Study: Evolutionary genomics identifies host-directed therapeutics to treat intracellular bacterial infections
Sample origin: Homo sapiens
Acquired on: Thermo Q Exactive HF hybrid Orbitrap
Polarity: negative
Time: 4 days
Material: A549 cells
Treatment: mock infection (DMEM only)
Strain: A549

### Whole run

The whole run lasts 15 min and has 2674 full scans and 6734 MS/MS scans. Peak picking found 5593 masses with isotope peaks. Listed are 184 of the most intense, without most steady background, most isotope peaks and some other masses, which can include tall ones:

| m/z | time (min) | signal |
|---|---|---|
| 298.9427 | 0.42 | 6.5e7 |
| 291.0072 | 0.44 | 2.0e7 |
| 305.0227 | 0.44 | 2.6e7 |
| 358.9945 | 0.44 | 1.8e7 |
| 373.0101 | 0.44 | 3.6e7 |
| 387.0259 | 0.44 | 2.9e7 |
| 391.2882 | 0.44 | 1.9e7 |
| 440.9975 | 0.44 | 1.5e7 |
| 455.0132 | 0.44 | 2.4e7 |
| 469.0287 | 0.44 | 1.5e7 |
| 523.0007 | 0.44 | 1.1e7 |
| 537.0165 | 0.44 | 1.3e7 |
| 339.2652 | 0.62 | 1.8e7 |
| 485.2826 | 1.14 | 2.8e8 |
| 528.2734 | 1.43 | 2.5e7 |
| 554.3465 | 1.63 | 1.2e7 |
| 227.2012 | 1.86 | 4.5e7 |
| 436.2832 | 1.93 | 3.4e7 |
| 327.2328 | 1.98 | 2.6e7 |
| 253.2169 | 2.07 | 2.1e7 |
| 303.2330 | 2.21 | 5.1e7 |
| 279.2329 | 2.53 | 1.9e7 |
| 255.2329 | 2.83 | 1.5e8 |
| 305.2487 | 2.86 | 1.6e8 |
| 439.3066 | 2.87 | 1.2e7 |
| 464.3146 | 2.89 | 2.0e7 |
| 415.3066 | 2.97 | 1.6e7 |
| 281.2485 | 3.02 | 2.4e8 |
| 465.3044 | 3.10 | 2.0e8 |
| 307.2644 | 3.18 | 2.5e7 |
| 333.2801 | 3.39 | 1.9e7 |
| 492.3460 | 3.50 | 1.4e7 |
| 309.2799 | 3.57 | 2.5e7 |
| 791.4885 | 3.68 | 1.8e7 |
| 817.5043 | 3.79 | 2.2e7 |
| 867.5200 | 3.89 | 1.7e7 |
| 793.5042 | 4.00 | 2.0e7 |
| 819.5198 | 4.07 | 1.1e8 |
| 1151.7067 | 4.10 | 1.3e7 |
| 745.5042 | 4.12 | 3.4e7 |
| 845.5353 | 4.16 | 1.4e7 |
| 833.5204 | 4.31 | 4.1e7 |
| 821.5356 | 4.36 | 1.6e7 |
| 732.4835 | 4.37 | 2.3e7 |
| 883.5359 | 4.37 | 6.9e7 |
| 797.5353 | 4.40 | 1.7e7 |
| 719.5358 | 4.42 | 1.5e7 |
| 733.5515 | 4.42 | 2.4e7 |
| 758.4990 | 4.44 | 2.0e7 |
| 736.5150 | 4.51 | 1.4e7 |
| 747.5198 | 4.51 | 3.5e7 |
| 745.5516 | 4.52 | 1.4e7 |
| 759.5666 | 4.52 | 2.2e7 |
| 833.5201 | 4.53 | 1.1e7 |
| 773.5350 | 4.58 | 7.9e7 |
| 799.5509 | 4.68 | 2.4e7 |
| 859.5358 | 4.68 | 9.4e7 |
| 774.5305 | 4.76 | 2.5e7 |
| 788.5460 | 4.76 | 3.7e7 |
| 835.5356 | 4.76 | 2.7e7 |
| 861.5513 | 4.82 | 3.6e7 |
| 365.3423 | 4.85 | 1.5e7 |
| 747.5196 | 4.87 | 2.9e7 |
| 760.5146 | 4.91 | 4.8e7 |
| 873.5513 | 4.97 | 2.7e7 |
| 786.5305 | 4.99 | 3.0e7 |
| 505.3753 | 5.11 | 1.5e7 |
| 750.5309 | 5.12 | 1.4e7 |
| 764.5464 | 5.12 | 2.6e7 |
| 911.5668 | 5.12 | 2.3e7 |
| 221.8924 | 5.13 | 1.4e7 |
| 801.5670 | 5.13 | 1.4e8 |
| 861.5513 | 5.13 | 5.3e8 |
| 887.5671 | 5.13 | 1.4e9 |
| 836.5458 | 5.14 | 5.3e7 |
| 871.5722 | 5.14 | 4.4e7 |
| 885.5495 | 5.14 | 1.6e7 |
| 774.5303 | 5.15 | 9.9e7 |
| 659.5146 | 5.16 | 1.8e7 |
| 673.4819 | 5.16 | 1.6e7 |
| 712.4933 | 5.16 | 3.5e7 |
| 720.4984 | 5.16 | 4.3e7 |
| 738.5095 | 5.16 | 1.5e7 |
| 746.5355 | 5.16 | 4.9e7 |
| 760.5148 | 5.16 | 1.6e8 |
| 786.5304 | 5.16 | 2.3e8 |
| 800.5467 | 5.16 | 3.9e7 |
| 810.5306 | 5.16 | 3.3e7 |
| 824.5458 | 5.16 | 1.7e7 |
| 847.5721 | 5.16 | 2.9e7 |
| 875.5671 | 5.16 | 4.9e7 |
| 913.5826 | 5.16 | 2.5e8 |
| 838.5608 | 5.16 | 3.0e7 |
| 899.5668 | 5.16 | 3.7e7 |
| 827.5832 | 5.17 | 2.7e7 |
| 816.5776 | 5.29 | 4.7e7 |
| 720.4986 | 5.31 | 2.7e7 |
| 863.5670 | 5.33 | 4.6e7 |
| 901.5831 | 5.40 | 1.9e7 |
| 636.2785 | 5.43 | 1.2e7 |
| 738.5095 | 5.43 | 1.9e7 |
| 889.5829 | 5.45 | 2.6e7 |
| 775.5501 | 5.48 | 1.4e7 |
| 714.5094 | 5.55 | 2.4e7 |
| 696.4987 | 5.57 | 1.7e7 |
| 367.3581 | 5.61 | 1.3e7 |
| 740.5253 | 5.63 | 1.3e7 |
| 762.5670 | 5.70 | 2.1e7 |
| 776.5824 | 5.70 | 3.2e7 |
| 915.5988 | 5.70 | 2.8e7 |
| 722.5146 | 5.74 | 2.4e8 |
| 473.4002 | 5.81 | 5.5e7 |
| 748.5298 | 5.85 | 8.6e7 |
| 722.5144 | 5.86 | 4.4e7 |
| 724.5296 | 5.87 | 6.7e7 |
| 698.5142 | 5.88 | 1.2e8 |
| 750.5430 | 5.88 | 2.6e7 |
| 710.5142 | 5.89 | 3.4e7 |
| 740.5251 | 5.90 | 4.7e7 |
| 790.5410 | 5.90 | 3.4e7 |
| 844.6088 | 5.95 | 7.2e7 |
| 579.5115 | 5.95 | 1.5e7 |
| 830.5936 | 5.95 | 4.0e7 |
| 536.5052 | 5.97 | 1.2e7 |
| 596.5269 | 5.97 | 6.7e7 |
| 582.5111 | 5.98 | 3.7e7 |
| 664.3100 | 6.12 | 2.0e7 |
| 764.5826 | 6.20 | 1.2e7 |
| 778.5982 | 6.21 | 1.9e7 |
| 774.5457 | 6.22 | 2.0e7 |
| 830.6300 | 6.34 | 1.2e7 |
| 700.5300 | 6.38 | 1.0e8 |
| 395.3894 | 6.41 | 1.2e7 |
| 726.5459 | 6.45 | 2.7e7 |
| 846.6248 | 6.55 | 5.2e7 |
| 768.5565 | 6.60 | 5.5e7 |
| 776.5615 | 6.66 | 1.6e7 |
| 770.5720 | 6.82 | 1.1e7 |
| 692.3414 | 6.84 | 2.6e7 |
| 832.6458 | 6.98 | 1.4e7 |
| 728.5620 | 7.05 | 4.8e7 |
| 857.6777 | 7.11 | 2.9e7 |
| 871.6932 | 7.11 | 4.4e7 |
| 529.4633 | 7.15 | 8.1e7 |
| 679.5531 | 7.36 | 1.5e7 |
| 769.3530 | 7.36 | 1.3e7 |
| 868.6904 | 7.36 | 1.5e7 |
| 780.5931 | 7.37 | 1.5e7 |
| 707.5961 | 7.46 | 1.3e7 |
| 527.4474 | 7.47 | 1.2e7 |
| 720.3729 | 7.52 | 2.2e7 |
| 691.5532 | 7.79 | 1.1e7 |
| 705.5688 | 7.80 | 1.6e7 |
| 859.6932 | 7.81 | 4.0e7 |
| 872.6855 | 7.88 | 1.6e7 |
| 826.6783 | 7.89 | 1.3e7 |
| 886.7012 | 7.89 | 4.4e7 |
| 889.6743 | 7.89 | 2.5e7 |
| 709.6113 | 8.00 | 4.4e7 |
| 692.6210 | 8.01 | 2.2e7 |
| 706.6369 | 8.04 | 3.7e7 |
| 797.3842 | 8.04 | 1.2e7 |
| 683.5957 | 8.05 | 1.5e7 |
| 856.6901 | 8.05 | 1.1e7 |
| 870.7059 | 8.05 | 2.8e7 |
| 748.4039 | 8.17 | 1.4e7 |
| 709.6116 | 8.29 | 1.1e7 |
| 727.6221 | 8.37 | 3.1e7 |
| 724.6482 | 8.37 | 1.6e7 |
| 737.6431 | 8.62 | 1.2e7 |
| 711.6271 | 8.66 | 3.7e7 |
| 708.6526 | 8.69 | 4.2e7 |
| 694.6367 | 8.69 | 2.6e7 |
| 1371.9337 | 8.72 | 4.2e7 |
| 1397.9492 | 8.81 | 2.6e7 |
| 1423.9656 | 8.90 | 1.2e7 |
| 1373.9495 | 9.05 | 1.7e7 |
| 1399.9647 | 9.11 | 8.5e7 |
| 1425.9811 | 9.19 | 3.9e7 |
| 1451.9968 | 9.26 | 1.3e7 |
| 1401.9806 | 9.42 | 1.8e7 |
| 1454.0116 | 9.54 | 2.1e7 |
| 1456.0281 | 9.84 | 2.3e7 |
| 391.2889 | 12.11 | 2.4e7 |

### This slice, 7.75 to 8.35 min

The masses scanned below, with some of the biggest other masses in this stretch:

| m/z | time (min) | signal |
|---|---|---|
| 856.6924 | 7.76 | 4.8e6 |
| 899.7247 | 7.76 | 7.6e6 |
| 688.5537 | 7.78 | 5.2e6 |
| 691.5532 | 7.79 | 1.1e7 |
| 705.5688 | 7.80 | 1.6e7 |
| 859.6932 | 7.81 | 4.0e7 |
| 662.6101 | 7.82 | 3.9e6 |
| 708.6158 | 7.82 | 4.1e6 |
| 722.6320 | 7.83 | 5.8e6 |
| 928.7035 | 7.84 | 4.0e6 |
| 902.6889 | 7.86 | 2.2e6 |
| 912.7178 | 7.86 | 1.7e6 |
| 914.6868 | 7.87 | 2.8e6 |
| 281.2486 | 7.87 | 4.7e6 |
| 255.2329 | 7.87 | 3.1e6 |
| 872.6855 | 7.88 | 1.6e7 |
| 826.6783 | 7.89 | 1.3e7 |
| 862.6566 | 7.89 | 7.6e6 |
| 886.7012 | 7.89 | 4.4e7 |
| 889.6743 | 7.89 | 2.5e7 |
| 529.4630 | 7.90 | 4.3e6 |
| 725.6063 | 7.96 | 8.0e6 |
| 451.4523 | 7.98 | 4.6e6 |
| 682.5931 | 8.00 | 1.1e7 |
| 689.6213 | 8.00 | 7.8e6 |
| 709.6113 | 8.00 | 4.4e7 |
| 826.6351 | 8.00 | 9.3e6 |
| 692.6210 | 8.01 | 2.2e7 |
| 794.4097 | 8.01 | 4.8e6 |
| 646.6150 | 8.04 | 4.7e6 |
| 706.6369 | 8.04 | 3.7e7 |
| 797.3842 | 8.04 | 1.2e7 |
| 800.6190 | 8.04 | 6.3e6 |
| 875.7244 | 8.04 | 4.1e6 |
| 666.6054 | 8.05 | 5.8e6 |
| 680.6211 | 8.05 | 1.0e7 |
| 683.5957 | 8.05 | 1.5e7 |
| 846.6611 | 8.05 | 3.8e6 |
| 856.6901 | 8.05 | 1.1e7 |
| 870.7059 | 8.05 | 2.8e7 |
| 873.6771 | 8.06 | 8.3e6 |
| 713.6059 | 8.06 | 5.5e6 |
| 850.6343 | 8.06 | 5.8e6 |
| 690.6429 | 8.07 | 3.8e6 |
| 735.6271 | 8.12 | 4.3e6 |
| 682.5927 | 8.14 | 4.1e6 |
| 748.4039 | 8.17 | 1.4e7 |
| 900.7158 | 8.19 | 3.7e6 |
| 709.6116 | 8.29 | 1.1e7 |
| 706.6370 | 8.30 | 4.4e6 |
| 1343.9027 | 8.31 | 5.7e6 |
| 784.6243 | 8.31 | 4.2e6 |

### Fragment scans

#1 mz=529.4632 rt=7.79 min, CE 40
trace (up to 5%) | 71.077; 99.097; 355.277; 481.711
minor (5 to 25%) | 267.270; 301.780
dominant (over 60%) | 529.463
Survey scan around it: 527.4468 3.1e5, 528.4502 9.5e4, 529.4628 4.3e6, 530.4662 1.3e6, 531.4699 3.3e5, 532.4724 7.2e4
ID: Best ion formula, uncertain: C35H61O3-.

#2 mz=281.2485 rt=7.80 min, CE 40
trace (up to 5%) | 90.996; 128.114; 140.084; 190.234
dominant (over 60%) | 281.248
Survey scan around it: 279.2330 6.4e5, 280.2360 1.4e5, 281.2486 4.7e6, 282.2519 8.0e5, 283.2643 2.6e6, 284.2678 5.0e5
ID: Best ion formula, uncertain: C18H33O2-. A better scan would help confirm this.

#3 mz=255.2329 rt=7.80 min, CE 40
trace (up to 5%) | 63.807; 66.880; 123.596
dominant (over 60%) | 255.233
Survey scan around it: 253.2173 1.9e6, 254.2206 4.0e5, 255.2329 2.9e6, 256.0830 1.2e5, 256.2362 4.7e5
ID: Best ion formula, uncertain: C16H31O2-. A better scan would help confirm this.

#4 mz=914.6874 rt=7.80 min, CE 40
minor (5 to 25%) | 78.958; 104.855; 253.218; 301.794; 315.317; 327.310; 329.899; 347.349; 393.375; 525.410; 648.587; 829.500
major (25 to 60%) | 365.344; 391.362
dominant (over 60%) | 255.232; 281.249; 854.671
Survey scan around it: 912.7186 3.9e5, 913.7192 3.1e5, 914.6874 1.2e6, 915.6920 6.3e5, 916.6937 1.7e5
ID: The ion is C51H97NO10P-.

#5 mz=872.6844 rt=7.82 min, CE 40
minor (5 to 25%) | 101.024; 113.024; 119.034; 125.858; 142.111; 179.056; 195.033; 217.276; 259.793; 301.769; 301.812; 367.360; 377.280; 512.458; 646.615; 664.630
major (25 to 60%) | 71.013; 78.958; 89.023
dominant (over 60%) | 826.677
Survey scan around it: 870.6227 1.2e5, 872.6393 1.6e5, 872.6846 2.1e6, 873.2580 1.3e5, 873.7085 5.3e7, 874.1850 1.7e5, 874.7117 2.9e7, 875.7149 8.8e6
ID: The ion is C49H94NO11-. (p = 0.98).
Fragment ions:
- 101.024 = C4H5O3-
- 113.024 = C5H5O3-
- 119.034 = C4H7O4-
- 179.056 = C6H11O6-
- 646.615 = C42H80NO3-
- 826.677 = C48H92NO9- (loss of CH2O2)

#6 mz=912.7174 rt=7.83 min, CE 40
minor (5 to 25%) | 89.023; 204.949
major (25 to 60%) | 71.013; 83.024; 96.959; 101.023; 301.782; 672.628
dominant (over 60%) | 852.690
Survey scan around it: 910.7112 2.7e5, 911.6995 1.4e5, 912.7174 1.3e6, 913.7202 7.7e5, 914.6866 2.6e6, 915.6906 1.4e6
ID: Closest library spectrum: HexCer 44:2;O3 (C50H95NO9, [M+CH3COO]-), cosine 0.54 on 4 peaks; too weak to name it. Formula: undetermined.

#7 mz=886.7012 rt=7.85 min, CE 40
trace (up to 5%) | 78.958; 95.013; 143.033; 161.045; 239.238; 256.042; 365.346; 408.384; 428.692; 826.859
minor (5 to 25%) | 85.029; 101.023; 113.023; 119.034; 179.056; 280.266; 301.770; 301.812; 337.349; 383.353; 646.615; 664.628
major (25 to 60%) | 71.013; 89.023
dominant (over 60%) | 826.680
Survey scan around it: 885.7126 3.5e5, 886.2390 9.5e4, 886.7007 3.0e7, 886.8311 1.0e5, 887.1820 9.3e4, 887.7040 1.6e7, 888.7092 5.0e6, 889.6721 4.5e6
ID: Elutes with scan 5, and the two masses fit one molecule, C48H93NO9, as [M+HCOO]- there and [M+CH3COO]- here. That would make the ion C50H96NO11-.

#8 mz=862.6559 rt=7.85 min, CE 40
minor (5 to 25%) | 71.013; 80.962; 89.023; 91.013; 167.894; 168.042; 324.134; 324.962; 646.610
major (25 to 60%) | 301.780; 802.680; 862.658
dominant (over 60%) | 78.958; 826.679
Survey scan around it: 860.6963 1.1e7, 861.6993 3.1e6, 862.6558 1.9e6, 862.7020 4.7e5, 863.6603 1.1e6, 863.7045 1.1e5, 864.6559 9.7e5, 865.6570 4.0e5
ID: Comes out with scan 5, and the two masses fit one molecule, C48H93NO9, as [M+HCOO]- there and [M+Cl]- here. So this ion is probably C48H93ClNO9-.

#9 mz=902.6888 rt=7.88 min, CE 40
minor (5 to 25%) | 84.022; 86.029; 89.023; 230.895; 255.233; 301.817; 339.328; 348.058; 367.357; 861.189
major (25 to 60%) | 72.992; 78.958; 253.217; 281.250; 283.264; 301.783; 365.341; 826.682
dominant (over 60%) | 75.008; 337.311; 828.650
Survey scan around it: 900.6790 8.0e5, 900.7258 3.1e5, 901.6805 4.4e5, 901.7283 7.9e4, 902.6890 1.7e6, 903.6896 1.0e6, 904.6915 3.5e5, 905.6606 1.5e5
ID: Lipid: PC 40:1 (C48H94NO8P, [M+CH3COO]-). Only the total of carbons and double bonds is known.
Fragment ions:
- 253.217 = C16H29O2-
- 255.233 = C16H31O2-
- 283.264 = C18H35O2-
- 337.311 = C22H41O2-
- 367.357 = C24H47O2-
- 828.650 = C47H91NO8P- (loss of C3H6O2)

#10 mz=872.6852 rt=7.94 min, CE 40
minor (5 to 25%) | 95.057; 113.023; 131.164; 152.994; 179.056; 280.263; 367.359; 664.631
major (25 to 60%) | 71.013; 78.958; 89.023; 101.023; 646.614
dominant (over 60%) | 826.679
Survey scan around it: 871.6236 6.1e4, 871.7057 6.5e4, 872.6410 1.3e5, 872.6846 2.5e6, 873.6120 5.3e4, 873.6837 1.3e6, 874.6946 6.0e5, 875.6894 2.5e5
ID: The ion is C49H94NO11-. (p = 0.98).
Fragment ions:
- 71.013 = C3H3O2-
- 179.056 = C6H11O6-
- 280.263 = C18H34NO-
- 367.359 = C24H47O2-
- 646.614 = C42H80NO3-
- 826.679 = C48H92NO9- (loss of CH2O2)

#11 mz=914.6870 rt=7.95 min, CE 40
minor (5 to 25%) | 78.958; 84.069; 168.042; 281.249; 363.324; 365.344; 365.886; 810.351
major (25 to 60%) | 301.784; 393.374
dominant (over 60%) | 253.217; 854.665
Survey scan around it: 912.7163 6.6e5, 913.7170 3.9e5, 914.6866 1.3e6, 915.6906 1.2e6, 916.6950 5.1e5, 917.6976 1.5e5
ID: Level 3: PC 16:1_26:1 | C50H96NO8P | [M+HCOO]-.
Fragment ions:
- 78.958 = O3P-
- 253.217 = C16H29O2-
- 281.249 = C18H33O2-
- 393.374 = C26H49O2-
- 854.665 = C49H93NO8P- (loss of C2H4O2)

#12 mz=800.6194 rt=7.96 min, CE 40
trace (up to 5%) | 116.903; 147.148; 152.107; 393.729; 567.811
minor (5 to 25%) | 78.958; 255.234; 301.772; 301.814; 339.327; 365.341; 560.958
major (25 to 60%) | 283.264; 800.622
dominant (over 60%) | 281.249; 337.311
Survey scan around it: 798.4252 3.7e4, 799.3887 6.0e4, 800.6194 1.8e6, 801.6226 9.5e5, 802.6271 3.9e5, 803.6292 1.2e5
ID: Ion C45H87NO8P-, likely [M-H]- of C45H88NO8P; structure open. (p = 0.97).
Fragment ions:
- 255.234 = C16H31O2-
- 281.249 = C18H33O2-
- 283.264 = C18H35O2-
- 337.311 = C22H41O2-
- 339.327 = C22H43O2-
- 365.341 = C24H45O2-
- 800.622 = precursor

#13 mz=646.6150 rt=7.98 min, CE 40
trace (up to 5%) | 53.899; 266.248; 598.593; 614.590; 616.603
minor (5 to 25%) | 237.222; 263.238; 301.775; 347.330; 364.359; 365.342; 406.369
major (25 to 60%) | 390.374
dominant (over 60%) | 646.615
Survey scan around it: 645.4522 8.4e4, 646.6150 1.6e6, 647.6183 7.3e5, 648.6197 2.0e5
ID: The ion is C42H80NO3-. (p = 1.00).
Fragment ions:
- 237.222 = C16H29O-
- 263.238 = C18H31O-
- 364.359 = C24H46NO-
- 365.342 = C24H45O2-
- 390.374 = C26H48NO-
- 406.369 = C26H48NO2-
- 598.593 = C41H76NO- (loss of CH4O2)
- 616.603 = C41H78NO2- (loss of CH2O)
- 646.615 = precursor

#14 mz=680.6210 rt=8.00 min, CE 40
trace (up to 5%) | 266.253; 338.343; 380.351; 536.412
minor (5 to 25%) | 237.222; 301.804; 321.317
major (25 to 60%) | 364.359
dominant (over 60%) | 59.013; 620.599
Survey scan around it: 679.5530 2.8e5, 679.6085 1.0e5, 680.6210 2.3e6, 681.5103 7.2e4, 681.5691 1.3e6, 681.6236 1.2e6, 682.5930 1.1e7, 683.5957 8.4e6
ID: The ion is C42H82NO5-. (p = 1.00).
Fragment ions:
- 237.222 = C16H29O-
- 321.317 = C22H41O-
- 620.599 = C40H78NO3- (loss of C2H4O2)

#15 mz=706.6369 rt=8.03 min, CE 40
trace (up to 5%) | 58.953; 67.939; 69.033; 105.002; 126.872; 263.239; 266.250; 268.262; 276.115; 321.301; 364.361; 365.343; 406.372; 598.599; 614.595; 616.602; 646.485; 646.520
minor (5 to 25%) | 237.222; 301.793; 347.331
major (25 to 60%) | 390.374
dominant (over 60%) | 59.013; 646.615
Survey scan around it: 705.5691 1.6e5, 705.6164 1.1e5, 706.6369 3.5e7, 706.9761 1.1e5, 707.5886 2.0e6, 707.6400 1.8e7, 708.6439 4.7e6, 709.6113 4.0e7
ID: Appears at about the same time as scan 13, and together they fit one molecule, C42H81NO3, as [M-H]- there and [M+CH3COO]- here. The ion is then C44H84NO5-.
Fragment ions:
- 237.222 = C16H29O-
- 263.239 = C18H31O-
- 347.331 = C24H43O-
- 390.374 = C26H48NO-
- 646.615 = C42H80NO3- (loss of C2H4O2)

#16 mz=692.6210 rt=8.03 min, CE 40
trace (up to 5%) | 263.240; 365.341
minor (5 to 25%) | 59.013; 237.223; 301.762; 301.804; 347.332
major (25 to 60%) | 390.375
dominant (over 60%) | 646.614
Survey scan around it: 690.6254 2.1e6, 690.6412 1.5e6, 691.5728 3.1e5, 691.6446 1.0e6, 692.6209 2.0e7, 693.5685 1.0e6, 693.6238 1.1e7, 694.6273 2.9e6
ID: Comes out with scan 13, and the two masses fit one molecule, C42H81NO3, as [M-H]- there and [M+HCOO]- here. That would make the ion C43H82NO5-.
Fragment ions:
- 237.223 = C16H29O-
- 347.332 = C24H43O-
- 390.375 = C26H48NO-
- 646.614 = C42H80NO3- (loss of CH2O2)

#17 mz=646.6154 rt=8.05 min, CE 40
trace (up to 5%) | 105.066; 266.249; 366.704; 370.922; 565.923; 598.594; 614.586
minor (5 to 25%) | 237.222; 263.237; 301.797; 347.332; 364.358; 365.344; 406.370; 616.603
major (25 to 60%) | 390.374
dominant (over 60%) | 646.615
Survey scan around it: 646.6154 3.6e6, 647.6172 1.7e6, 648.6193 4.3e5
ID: The ion is C42H80NO3-. (p = 1.00).
Fragment ions:
- 237.222 = C16H29O-
- 263.237 = C18H31O-
- 347.332 = C24H43O-
- 364.358 = C24H46NO-
- 390.374 = C26H48NO-
- 598.594 = C41H76NO- (loss of CH4O2)
- 614.586 = C41H76NO2- (loss of CH4O)
- 616.603 = C41H78NO2- (loss of CH2O)
- 646.615 = precursor

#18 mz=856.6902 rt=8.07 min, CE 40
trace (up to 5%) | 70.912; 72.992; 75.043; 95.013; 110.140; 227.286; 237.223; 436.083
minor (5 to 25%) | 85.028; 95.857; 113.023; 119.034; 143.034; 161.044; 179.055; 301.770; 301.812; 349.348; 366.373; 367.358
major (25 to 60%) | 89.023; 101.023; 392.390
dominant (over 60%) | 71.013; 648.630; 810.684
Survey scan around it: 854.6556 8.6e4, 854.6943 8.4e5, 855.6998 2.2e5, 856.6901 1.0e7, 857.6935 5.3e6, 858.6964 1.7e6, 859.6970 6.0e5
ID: The ion is C49H94NO10-. (p = 0.99).
Fragment ions:
- 72.992 = C2HO3-
- 85.028 = C4H5O2-
- 95.013 = C5H3O2-
- 143.034 = C6H7O4-
- 179.055 = C6H11O6-
- 237.223 = C16H29O-
- 349.348 = C24H45O-
- 366.373 = C24H48NO-
- 367.358 = C24H47O2-
- 392.390 = C26H50NO-
- 648.630 = C42H82NO3-
- 810.684 = C48H92NO8- (loss of CH2O2)

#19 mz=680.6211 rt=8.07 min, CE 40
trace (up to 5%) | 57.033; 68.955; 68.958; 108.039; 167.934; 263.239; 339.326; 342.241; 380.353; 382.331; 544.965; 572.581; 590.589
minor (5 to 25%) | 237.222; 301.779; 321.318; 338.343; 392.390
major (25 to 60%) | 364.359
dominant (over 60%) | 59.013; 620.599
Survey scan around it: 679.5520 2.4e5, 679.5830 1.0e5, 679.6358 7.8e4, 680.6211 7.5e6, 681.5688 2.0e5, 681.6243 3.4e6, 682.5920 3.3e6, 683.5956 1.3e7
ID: The ion is C42H82NO5-. (p = 1.00).
Fragment ions:
- 237.222 = C16H29O-
- 338.343 = C22H44NO-
- 364.359 = C24H46NO-
- 380.353 = C24H46NO2-
- 392.390 = C26H50NO-
- 620.599 = C40H78NO3- (loss of C2H4O2)

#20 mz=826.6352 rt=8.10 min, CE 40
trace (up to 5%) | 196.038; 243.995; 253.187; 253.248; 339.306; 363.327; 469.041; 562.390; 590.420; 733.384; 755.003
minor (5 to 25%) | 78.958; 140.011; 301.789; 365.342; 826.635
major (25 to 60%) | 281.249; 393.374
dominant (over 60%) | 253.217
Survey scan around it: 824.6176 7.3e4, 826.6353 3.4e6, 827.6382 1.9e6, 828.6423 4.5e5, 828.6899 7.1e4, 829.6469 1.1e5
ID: Level 3: PE 42:2 | C47H90NO8P | [M-H]-.
Fragment ions:
- 78.958 = O3P-
- 140.011 = C2H7NO4P-
- 253.217 = C16H29O2-
- 281.249 = C18H33O2-
- 365.342 = C24H45O2-
- 393.374 = C26H49O2-
- 826.635 = precursor

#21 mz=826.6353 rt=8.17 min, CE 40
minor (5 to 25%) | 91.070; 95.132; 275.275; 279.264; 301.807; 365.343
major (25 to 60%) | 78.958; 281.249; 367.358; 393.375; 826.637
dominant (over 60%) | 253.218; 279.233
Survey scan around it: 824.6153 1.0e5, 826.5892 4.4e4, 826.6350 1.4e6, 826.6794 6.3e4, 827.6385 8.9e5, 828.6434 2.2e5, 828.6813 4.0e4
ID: Ion C47H89NO8P-, likely [M-H]- of C47H90NO8P; structure open. (p = 0.96).
Fragment ions:
- 78.958 = O3P-
- 275.275 = C20H35-
- 279.233 = C18H31O2-
- 281.249 = C18H33O2-
- 365.343 = C24H45O2-
- 367.358 = C24H47O2-
- 826.637 = precursor

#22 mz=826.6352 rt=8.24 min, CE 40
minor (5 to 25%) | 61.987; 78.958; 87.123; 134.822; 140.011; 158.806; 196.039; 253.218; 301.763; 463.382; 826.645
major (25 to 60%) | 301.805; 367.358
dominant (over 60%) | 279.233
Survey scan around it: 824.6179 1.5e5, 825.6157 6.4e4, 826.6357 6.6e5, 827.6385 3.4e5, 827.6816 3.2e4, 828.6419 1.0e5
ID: Level 3: PE 18:2_24:0 | C47H90NO8P | [M-H]-.
Fragment ions:
- 78.958 = O3P-
- 140.011 = C2H7NO4P-
- 253.218 = C16H29O2-
- 279.233 = C18H31O2-
- 367.358 = C24H47O2-

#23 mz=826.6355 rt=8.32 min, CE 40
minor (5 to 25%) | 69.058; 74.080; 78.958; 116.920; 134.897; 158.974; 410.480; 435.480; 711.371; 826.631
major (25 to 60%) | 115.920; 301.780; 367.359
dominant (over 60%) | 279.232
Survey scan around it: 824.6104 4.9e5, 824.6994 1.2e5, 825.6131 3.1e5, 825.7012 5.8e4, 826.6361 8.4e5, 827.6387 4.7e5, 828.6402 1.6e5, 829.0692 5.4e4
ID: Best ion formula, uncertain: C47H89NO8P-. A better scan would help confirm this. (p = 0.73).
Fragment ions:
- 78.958 = O3P-
- 279.232 = C18H31O2-
- 367.359 = C24H47O2-
- 826.631 = precursor

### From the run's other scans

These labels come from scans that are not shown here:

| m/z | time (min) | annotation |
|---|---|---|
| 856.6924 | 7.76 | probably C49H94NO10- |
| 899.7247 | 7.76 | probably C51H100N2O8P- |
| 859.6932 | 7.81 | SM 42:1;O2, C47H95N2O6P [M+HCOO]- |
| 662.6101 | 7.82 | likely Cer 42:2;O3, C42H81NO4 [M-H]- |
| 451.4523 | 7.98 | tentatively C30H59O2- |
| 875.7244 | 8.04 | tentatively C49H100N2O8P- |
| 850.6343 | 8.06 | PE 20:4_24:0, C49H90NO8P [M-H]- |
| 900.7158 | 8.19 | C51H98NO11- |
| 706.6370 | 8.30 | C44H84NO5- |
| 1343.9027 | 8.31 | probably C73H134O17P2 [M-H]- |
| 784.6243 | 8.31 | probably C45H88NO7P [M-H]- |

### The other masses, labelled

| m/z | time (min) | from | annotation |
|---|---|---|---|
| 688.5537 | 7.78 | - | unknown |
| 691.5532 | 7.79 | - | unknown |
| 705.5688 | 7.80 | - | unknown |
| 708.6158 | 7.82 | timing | probably [M+HCOO]- of the molecule that gives 662.6101 (likely Cer 42:2;O3) |
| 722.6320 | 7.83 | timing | probably [M+CH3COO]- of the molecule that gives 662.6101 (likely Cer 42:2;O3) |
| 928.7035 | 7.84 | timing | probably [M+CH3COO]- of the molecule that gives 914.6868 (PC 16:1_26:1) |
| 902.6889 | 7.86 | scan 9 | PC 40:1, C48H94NO8P [M+CH3COO]- |
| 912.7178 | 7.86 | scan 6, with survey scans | probably an isotope peak of 910.7123 |
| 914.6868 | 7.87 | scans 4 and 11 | PC 16:1_26:1, C50H96NO8P [M+HCOO]- |
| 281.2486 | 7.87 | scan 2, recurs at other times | tentatively C18H33O2- (perhaps background, or a peak's tail) |
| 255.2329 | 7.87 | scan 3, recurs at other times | tentatively C16H31O2- (perhaps background, or a peak's tail) |
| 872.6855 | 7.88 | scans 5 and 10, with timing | probably [M+HCOO]- of the molecule that gives 886.7012 (C48H93NO9) |
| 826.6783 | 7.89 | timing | probably [M-H]- of the molecule that gives 886.7012 (C48H93NO9) |
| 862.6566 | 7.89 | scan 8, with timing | probably [M+Cl]- of the molecule that gives 886.7012 (C48H93NO9) |
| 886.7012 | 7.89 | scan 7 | probably C50H96NO11-, which with 826.6783, 872.6855, 862.6566 and 889.6743 fits [M+CH3COO]- of C48H93NO9 |
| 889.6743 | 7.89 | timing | probably [M+NO3]- of the molecule that gives 886.7012 (C48H93NO9) |
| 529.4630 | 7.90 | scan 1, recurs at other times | tentatively C35H61O3- (perhaps background, or a peak's tail) |
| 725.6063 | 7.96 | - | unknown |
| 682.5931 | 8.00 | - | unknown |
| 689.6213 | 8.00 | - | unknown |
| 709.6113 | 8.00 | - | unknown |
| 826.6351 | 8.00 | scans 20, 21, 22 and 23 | PE 42:2, C47H90NO8P [M-H]- |
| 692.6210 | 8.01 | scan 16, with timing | probably [M+HCOO]- of the molecule that gives 706.6369 (C42H81NO3) |
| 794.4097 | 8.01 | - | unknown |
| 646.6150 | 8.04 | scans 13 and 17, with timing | probably [M-H]- of the molecule that gives 706.6369 (C42H81NO3) |
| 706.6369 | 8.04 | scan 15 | C44H84NO5-, which with 646.6150 and 692.6210 fits [M+CH3COO]- of C42H81NO3 |
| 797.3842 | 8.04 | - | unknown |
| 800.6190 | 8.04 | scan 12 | probably C45H88NO8P [M-H]- |
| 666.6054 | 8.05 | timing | probably [M+HCOO]- of the molecule that gives 680.6211 (C40H79NO3) |
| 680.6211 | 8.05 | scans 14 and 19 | C42H82NO5-, which with 666.6054 and 683.5957 fits [M+CH3COO]- of C40H79NO3 |
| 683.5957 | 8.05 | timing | probably [M+NO3]- of the molecule that gives 680.6211 (C40H79NO3) |
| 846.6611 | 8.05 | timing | probably [M+Cl]- of the molecule that gives 856.6901 (C48H93NO8) |
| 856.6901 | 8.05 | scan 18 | C49H94NO10-, which with 870.7059, 846.6611 and 873.6771 fits [M+HCOO]- of C48H93NO8 |
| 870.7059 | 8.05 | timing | probably [M+CH3COO]- of the molecule that gives 856.6901 (C48H93NO8) |
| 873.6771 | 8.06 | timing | probably [M+NO3]- of the molecule that gives 856.6901 (C48H93NO8) |
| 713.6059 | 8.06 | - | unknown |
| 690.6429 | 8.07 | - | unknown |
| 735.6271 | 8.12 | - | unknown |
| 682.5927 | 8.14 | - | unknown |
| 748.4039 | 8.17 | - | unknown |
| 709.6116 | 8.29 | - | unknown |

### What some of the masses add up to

- At 7.82 min, 3 masses probably come from one molecule, likely Cer 42:2;O3 (C42H81NO4): 662.6101 [M-H]-, 708.6158 [M+HCOO]- and 722.6320 [M+CH3COO]-.
- At 7.87 min, 2 masses probably come from one molecule, PC 16:1_26:1 (C50H96NO8P): 914.6868 [M+HCOO]- and 928.7035 [M+CH3COO]-.
- At 7.89 min, 5 masses probably come from one molecule, C48H93NO9: 886.7012 [M+CH3COO]-, 826.6783 [M-H]-, 872.6855 [M+HCOO]-, 862.6566 [M+Cl]- and 889.6743 [M+NO3]-.
- At 8.04 min, 3 masses probably come from one molecule, C42H81NO3: 706.6369 [M+CH3COO]-, 646.6150 [M-H]- and 692.6210 [M+HCOO]-.
- At 8.05 min, 4 masses probably come from one molecule, C48H93NO8: 856.6901 [M+HCOO]-, 870.7059 [M+CH3COO]-, 846.6611 [M+Cl]- and 873.6771 [M+NO3]-.
- At 8.05 min, 3 masses probably come from one molecule, C40H79NO3: 680.6211 [M+CH3COO]-, 666.6054 [M+HCOO]- and 683.5957 [M+NO3]-.